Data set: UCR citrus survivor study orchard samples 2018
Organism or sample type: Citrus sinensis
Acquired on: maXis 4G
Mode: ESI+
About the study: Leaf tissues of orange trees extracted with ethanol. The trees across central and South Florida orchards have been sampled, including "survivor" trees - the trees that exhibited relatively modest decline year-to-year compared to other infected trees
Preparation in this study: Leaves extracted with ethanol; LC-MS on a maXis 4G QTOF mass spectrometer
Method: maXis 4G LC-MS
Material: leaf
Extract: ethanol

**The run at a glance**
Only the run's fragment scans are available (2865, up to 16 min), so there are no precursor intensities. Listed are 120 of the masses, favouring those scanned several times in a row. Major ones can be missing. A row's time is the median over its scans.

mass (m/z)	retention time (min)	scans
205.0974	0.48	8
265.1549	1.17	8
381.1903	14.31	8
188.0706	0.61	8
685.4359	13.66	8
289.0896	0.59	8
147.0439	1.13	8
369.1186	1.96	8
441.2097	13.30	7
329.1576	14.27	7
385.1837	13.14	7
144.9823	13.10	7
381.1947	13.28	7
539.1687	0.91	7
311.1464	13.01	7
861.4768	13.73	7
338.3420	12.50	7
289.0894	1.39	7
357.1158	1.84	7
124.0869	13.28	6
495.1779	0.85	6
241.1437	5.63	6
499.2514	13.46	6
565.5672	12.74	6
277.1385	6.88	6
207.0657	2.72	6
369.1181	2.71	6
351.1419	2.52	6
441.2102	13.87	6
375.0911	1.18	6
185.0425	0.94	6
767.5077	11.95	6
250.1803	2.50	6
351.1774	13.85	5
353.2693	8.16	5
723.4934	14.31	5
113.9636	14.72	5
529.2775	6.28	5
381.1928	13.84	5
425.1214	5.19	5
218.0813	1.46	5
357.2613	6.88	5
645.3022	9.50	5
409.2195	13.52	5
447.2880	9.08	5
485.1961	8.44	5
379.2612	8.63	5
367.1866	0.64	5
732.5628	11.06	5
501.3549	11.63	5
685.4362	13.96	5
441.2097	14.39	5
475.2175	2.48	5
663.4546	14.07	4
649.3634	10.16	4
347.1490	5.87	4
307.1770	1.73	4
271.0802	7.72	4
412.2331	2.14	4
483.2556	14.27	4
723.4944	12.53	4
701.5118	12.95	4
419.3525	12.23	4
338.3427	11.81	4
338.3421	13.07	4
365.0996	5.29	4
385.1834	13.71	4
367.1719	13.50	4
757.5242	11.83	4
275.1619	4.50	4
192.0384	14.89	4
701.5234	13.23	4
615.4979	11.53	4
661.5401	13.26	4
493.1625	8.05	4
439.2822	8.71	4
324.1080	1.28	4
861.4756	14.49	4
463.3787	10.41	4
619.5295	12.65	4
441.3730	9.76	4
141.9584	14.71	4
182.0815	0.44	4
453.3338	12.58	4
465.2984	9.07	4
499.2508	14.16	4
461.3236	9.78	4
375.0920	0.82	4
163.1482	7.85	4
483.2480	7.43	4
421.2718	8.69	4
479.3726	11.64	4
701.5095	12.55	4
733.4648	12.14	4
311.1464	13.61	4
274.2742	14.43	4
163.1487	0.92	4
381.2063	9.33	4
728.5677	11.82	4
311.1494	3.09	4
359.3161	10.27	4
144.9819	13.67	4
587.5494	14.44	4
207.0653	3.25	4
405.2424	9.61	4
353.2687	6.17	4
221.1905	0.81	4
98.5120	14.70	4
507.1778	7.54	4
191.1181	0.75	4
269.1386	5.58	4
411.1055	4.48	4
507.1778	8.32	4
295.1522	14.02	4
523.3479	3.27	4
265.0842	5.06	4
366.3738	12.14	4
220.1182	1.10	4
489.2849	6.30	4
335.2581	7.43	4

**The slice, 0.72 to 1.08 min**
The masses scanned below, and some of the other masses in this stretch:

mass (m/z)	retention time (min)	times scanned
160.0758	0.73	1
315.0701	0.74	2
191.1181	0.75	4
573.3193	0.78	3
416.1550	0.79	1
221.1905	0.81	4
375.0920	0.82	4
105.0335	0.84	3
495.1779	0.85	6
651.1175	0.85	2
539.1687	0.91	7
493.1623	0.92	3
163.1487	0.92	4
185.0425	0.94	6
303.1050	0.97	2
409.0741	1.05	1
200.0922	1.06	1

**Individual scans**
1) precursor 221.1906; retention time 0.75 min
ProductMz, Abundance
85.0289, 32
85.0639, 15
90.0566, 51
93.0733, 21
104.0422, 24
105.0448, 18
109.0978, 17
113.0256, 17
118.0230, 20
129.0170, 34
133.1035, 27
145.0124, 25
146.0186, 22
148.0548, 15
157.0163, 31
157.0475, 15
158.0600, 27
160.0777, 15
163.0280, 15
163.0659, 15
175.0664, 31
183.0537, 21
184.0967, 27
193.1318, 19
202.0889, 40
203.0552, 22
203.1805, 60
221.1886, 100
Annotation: Composition C15H25O+; not identified further. A better scan would help confirm this. Some main peaks are unassigned, so the spectrum may be mixed.

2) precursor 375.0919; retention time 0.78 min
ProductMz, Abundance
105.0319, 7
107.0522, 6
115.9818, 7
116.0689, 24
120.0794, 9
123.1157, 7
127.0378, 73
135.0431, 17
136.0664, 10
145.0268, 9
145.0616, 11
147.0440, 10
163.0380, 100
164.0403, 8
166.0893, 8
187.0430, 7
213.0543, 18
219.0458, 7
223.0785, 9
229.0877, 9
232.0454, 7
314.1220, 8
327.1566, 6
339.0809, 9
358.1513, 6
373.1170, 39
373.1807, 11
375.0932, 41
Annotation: Ion formula probably C15H19O11+. A better scan would help confirm this.

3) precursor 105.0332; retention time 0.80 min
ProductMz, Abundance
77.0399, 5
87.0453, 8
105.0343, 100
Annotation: Composition C7H5O+; not identified further. A better scan would help confirm this.

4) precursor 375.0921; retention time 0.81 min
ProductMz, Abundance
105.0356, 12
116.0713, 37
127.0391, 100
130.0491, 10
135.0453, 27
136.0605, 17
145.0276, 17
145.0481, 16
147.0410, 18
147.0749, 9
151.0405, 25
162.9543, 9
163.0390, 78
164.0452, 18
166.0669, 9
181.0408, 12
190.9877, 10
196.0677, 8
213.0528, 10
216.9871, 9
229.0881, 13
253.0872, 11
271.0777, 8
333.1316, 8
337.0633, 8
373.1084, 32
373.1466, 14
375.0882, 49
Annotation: Ion formula probably C15H19O11+. A better scan would help confirm this.

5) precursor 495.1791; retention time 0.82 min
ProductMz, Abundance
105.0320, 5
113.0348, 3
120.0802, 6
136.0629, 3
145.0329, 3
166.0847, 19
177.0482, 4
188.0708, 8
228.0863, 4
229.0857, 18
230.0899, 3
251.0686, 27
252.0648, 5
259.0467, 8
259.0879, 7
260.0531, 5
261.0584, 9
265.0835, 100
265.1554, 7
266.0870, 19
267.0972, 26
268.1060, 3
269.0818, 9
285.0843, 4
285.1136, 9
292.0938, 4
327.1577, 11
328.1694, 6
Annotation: Ion formula probably C29H28NaO6+.
Peak formulas, by exact mass:
  m/z 105.0320 C5H6NaO+
  m/z 229.0857 C14H13O3+
  m/z 251.0686 C14H12NaO3+
  m/z 265.0835 C15H14NaO3+
  m/z 265.1554 C17H22NaO+

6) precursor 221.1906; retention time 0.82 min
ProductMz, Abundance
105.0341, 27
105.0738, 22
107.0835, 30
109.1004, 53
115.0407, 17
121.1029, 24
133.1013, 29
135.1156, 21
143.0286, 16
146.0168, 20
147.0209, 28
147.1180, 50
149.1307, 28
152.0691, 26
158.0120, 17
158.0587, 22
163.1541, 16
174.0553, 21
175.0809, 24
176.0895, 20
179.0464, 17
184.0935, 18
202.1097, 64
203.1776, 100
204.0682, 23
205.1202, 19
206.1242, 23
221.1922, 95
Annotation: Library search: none. No formula scored well. Small ions: 133.1013 C10H13+.

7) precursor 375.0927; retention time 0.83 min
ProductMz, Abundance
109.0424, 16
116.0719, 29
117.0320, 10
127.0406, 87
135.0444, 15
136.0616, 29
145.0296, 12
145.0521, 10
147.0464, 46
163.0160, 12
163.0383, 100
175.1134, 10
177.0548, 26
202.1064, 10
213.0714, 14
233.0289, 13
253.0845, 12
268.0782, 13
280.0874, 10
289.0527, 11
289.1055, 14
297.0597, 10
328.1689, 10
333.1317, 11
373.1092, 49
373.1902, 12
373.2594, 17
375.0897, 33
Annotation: Ion formula probably C15H19O11+. A better scan would help confirm this. Some main peaks are unassigned, so the spectrum may be mixed.

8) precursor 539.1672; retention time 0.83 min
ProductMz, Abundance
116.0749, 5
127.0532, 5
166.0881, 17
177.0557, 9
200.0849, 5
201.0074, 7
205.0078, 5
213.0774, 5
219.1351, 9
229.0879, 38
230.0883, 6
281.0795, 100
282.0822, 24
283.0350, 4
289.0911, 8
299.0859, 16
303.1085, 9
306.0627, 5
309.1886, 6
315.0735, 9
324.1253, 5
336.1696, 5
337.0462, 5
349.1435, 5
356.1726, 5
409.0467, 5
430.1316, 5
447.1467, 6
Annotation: Composition C30H28NaO8+; not identified further.

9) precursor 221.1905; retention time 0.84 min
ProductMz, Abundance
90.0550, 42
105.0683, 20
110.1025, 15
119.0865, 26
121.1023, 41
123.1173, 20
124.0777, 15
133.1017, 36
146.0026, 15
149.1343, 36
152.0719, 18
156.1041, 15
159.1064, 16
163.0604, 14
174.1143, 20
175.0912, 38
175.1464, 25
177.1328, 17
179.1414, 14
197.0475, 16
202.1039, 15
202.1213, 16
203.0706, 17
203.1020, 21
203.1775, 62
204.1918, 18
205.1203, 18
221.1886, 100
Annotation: Composition C15H25O+; not identified further. A better scan would help confirm this.

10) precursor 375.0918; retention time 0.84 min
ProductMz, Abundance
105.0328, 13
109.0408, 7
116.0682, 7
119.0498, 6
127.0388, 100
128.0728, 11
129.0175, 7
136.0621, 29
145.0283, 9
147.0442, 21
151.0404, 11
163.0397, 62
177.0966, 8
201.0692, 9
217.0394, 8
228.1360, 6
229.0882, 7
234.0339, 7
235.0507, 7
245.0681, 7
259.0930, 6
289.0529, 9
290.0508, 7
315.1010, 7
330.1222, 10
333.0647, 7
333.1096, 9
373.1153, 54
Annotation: Ion formula probably C15H19O11+. A better scan would help confirm this.
Peak formulas, by exact mass:
  m/z 105.0328 C7H5O+
  m/z 119.0498 C8H7O+
  m/z 127.0388 C6H7O3+
  m/z 129.0175 C5H5O4+
  m/z 145.0283 C9H5O2+
  m/z 147.0442 C9H7O2+
  m/z 163.0397 C9H7O3+

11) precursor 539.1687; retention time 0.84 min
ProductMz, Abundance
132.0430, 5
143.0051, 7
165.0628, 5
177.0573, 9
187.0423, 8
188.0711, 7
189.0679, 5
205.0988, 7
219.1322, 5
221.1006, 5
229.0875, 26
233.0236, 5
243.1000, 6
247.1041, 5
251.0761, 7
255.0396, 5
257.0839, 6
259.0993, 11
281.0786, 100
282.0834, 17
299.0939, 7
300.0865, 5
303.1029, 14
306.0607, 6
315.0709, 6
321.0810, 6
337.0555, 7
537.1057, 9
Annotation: Ion formula probably C30H28NaO8+.
Peak formulas, by exact mass:
  m/z 243.1000 C13H16NaO3+
  m/z 251.0761 C9H15O8+
  m/z 281.0786 C15H14NaO4+

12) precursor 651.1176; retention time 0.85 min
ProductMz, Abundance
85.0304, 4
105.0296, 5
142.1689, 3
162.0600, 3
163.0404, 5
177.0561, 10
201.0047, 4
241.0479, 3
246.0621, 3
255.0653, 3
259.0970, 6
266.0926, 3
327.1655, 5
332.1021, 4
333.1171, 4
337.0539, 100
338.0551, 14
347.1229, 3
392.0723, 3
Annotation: Ion formula probably C26H28NaO18+. Likely class: Tannins.
Peak formulas, by exact mass:
  m/z 259.0970 C15H15O4+
  m/z 333.1171 C14H21O9+
  m/z 337.0539 C13H14NaO9+

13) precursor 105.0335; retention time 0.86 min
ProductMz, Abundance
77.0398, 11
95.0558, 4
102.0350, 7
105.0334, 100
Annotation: Composition C7H5O+; not identified further.

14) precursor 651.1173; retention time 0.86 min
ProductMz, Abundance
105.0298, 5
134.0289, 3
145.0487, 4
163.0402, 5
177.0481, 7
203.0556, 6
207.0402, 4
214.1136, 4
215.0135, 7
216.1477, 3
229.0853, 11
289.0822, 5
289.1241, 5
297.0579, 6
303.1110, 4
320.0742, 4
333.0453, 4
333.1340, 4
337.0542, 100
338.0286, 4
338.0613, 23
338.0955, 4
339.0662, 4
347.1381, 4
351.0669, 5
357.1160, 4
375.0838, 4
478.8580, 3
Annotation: Composition C26H28NaO18+; not identified further.
Peak formulas, by exact mass:
  m/z 145.0487 C6H9O4+
  m/z 203.0556 C8H11O6+
  m/z 229.0853 C14H13O3+
  m/z 297.0579 C11H14NaO8+
  m/z 338.0613 C13H15NaO9+•
  m/z 357.1160 C14H22NaO9+
  m/z 375.0838 C20H16NaO6+

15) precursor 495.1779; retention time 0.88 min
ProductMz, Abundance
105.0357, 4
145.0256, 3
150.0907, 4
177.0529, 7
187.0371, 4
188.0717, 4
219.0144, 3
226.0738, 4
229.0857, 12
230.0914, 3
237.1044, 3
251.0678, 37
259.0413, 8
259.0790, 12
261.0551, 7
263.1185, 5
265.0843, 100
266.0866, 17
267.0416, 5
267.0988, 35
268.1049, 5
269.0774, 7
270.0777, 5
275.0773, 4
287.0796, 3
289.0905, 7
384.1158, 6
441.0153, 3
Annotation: Ion formula probably C29H28NaO6+.
Peak formulas, by exact mass:
  m/z 177.0529 C8H10NaO3+
  m/z 187.0371 C9H8NaO3+
  m/z 229.0857 C14H13O3+
  m/z 251.0678 C14H12NaO3+
  m/z 261.0551 C17H9O3+
  m/z 265.0843 C15H14NaO3+
  m/z 267.0988 C15H16NaO3+
  m/z 269.0774 C14H14NaO4+

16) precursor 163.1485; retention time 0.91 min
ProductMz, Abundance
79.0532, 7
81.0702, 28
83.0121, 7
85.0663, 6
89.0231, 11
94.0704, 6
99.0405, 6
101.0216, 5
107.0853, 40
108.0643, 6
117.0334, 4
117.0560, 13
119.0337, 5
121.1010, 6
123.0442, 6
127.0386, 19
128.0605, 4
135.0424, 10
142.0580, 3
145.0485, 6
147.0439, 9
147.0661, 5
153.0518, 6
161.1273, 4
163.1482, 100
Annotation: Ion formula probably C12H19+.

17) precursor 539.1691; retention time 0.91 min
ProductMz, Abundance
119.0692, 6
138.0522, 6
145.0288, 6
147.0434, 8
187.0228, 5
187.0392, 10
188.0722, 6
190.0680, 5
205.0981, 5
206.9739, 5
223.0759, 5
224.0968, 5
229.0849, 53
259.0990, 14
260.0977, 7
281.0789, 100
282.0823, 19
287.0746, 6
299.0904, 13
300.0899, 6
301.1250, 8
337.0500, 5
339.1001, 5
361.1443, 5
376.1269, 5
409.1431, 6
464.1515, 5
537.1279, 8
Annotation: Composition C30H28NaO8+; not identified further. A better scan would help confirm this.
Peak formulas, by exact mass:
  m/z 145.0288 C9H5O2+
  m/z 147.0434 C9H7O2+
  m/z 187.0228 C7H7O6+
  m/z 187.0392 C11H7O3+
  m/z 223.0759 C15H11O2+
  m/z 229.0849 C14H13O3+
  m/z 281.0789 C15H14NaO4+
  m/z 287.0746 C10H16NaO8+
  m/z 299.0904 C17H15O5+
  m/z 339.1001 C21H16NaO3+
  m/z 361.1443 C23H21O4+
  m/z 409.1431 C27H21O4+

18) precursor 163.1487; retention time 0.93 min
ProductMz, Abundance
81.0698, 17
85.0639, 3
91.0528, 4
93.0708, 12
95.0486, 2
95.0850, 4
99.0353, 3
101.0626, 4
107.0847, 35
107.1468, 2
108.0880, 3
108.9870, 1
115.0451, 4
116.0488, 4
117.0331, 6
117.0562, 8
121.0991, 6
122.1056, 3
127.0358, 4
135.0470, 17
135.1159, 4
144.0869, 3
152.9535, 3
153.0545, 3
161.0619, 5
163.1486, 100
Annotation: Ion formula probably C12H19+.
Peak formulas, by exact mass:
  m/z 81.0698 C6H9+ (loss of C6H10)
  m/z 93.0708 C7H9+ (loss of C5H10)
  m/z 95.0850 C7H11+ (loss of C5H8)
  m/z 107.0847 C8H11+ (loss of C4H8)
  m/z 135.1159 C10H15+ (loss of C2H4)
  m/z 163.1486 C12H19+ precursor

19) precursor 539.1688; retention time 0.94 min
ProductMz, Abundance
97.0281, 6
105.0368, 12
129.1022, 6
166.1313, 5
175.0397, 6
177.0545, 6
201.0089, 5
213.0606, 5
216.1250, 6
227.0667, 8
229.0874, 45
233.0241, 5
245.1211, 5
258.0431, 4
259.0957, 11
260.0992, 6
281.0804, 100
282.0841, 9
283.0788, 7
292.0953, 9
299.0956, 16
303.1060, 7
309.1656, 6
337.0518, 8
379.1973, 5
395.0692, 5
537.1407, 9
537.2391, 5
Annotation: Ion formula probably C30H28NaO8+.
Peak formulas, by exact mass:
  m/z 97.0281 C5H5O2+
  m/z 175.0397 C10H7O3+
  m/z 177.0545 C10H9O3+
  m/z 213.0606 C6H13O8+
  m/z 259.0957 C15H15O4+
  m/z 281.0804 C17H13O4+
  m/z 283.0788 C11H16NaO7+

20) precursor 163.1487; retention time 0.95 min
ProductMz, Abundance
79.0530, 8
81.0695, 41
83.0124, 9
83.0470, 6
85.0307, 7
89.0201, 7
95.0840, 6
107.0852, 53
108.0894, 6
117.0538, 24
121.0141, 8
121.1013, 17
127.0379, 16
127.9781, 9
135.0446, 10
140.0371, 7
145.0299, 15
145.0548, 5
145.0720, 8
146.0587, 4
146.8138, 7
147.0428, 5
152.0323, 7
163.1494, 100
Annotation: Composition C12H19+; not identified further. A better scan would help confirm this.

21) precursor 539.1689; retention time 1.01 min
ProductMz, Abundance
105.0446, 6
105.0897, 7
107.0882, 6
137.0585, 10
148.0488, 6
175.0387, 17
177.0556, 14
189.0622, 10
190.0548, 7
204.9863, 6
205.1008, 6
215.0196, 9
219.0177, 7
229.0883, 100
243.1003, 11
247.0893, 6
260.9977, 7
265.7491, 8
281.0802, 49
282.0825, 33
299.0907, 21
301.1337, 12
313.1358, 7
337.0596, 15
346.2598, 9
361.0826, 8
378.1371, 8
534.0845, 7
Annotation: Composition C30H28NaO8+; not identified further. A better scan would help confirm this. Some main peaks are unassigned, so the spectrum may be mixed.

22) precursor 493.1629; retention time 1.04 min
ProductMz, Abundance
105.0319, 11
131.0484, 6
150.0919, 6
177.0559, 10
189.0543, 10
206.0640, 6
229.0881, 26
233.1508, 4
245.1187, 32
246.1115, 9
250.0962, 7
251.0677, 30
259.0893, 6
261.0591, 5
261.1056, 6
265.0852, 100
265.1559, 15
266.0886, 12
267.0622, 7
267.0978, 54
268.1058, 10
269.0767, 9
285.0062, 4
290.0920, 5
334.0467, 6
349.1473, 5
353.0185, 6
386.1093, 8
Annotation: Likely formula C29H26O6 ([M+Na]+, ion C29H26NaO6+). A better scan would help confirm this.
Peak formulas, by exact mass:
  m/z 105.0319 C5H6NaO+
  m/z 131.0484 C9H7O+
  m/z 189.0543 C11H9O3+
  m/z 251.0677 C14H12NaO3+
  m/z 265.0852 C17H13O3+
  m/z 267.0622 C14H12NaO4+

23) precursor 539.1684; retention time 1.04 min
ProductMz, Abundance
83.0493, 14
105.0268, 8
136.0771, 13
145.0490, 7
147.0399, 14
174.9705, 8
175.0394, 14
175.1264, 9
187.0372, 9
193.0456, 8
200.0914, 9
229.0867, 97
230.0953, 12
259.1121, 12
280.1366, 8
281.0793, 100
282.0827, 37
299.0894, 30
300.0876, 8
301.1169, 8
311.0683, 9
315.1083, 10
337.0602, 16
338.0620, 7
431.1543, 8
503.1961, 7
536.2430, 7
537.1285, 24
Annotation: Ion formula probably C30H28NaO8+.
Peak formulas, by exact mass:
  m/z 83.0493 C5H7O+
  m/z 145.0490 C6H9O4+
  m/z 175.0394 C10H7O3+
  m/z 187.0372 C9H8NaO3+
  m/z 229.0867 C14H13O3+
  m/z 259.1121 C19H15O+
  m/z 281.0793 C15H14NaO4+
  m/z 299.0894 C15H16NaO5+
  m/z 311.0683 C19H12NaO3+
  m/z 315.1083 C14H19O8+

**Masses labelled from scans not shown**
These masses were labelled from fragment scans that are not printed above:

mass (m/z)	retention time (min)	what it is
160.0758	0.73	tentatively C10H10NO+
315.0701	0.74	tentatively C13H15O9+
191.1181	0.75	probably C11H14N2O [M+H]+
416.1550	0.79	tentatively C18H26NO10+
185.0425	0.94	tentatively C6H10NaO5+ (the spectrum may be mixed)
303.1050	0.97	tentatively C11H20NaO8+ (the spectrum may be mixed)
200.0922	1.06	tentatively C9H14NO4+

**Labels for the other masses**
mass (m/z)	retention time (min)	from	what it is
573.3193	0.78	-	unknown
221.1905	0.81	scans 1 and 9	probably C15H25O+ (the spectrum may be mixed)
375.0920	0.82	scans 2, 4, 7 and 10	tentatively C15H19O11+
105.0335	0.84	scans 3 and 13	probably C7H5O+
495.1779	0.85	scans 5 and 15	tentatively C29H28NaO6+
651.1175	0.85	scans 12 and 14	tentatively C26H28NaO18+
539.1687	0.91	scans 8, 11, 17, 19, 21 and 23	probably C30H28NaO8+
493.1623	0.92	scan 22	probably C29H26O6 [M+Na]+
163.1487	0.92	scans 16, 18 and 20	tentatively C12H19+
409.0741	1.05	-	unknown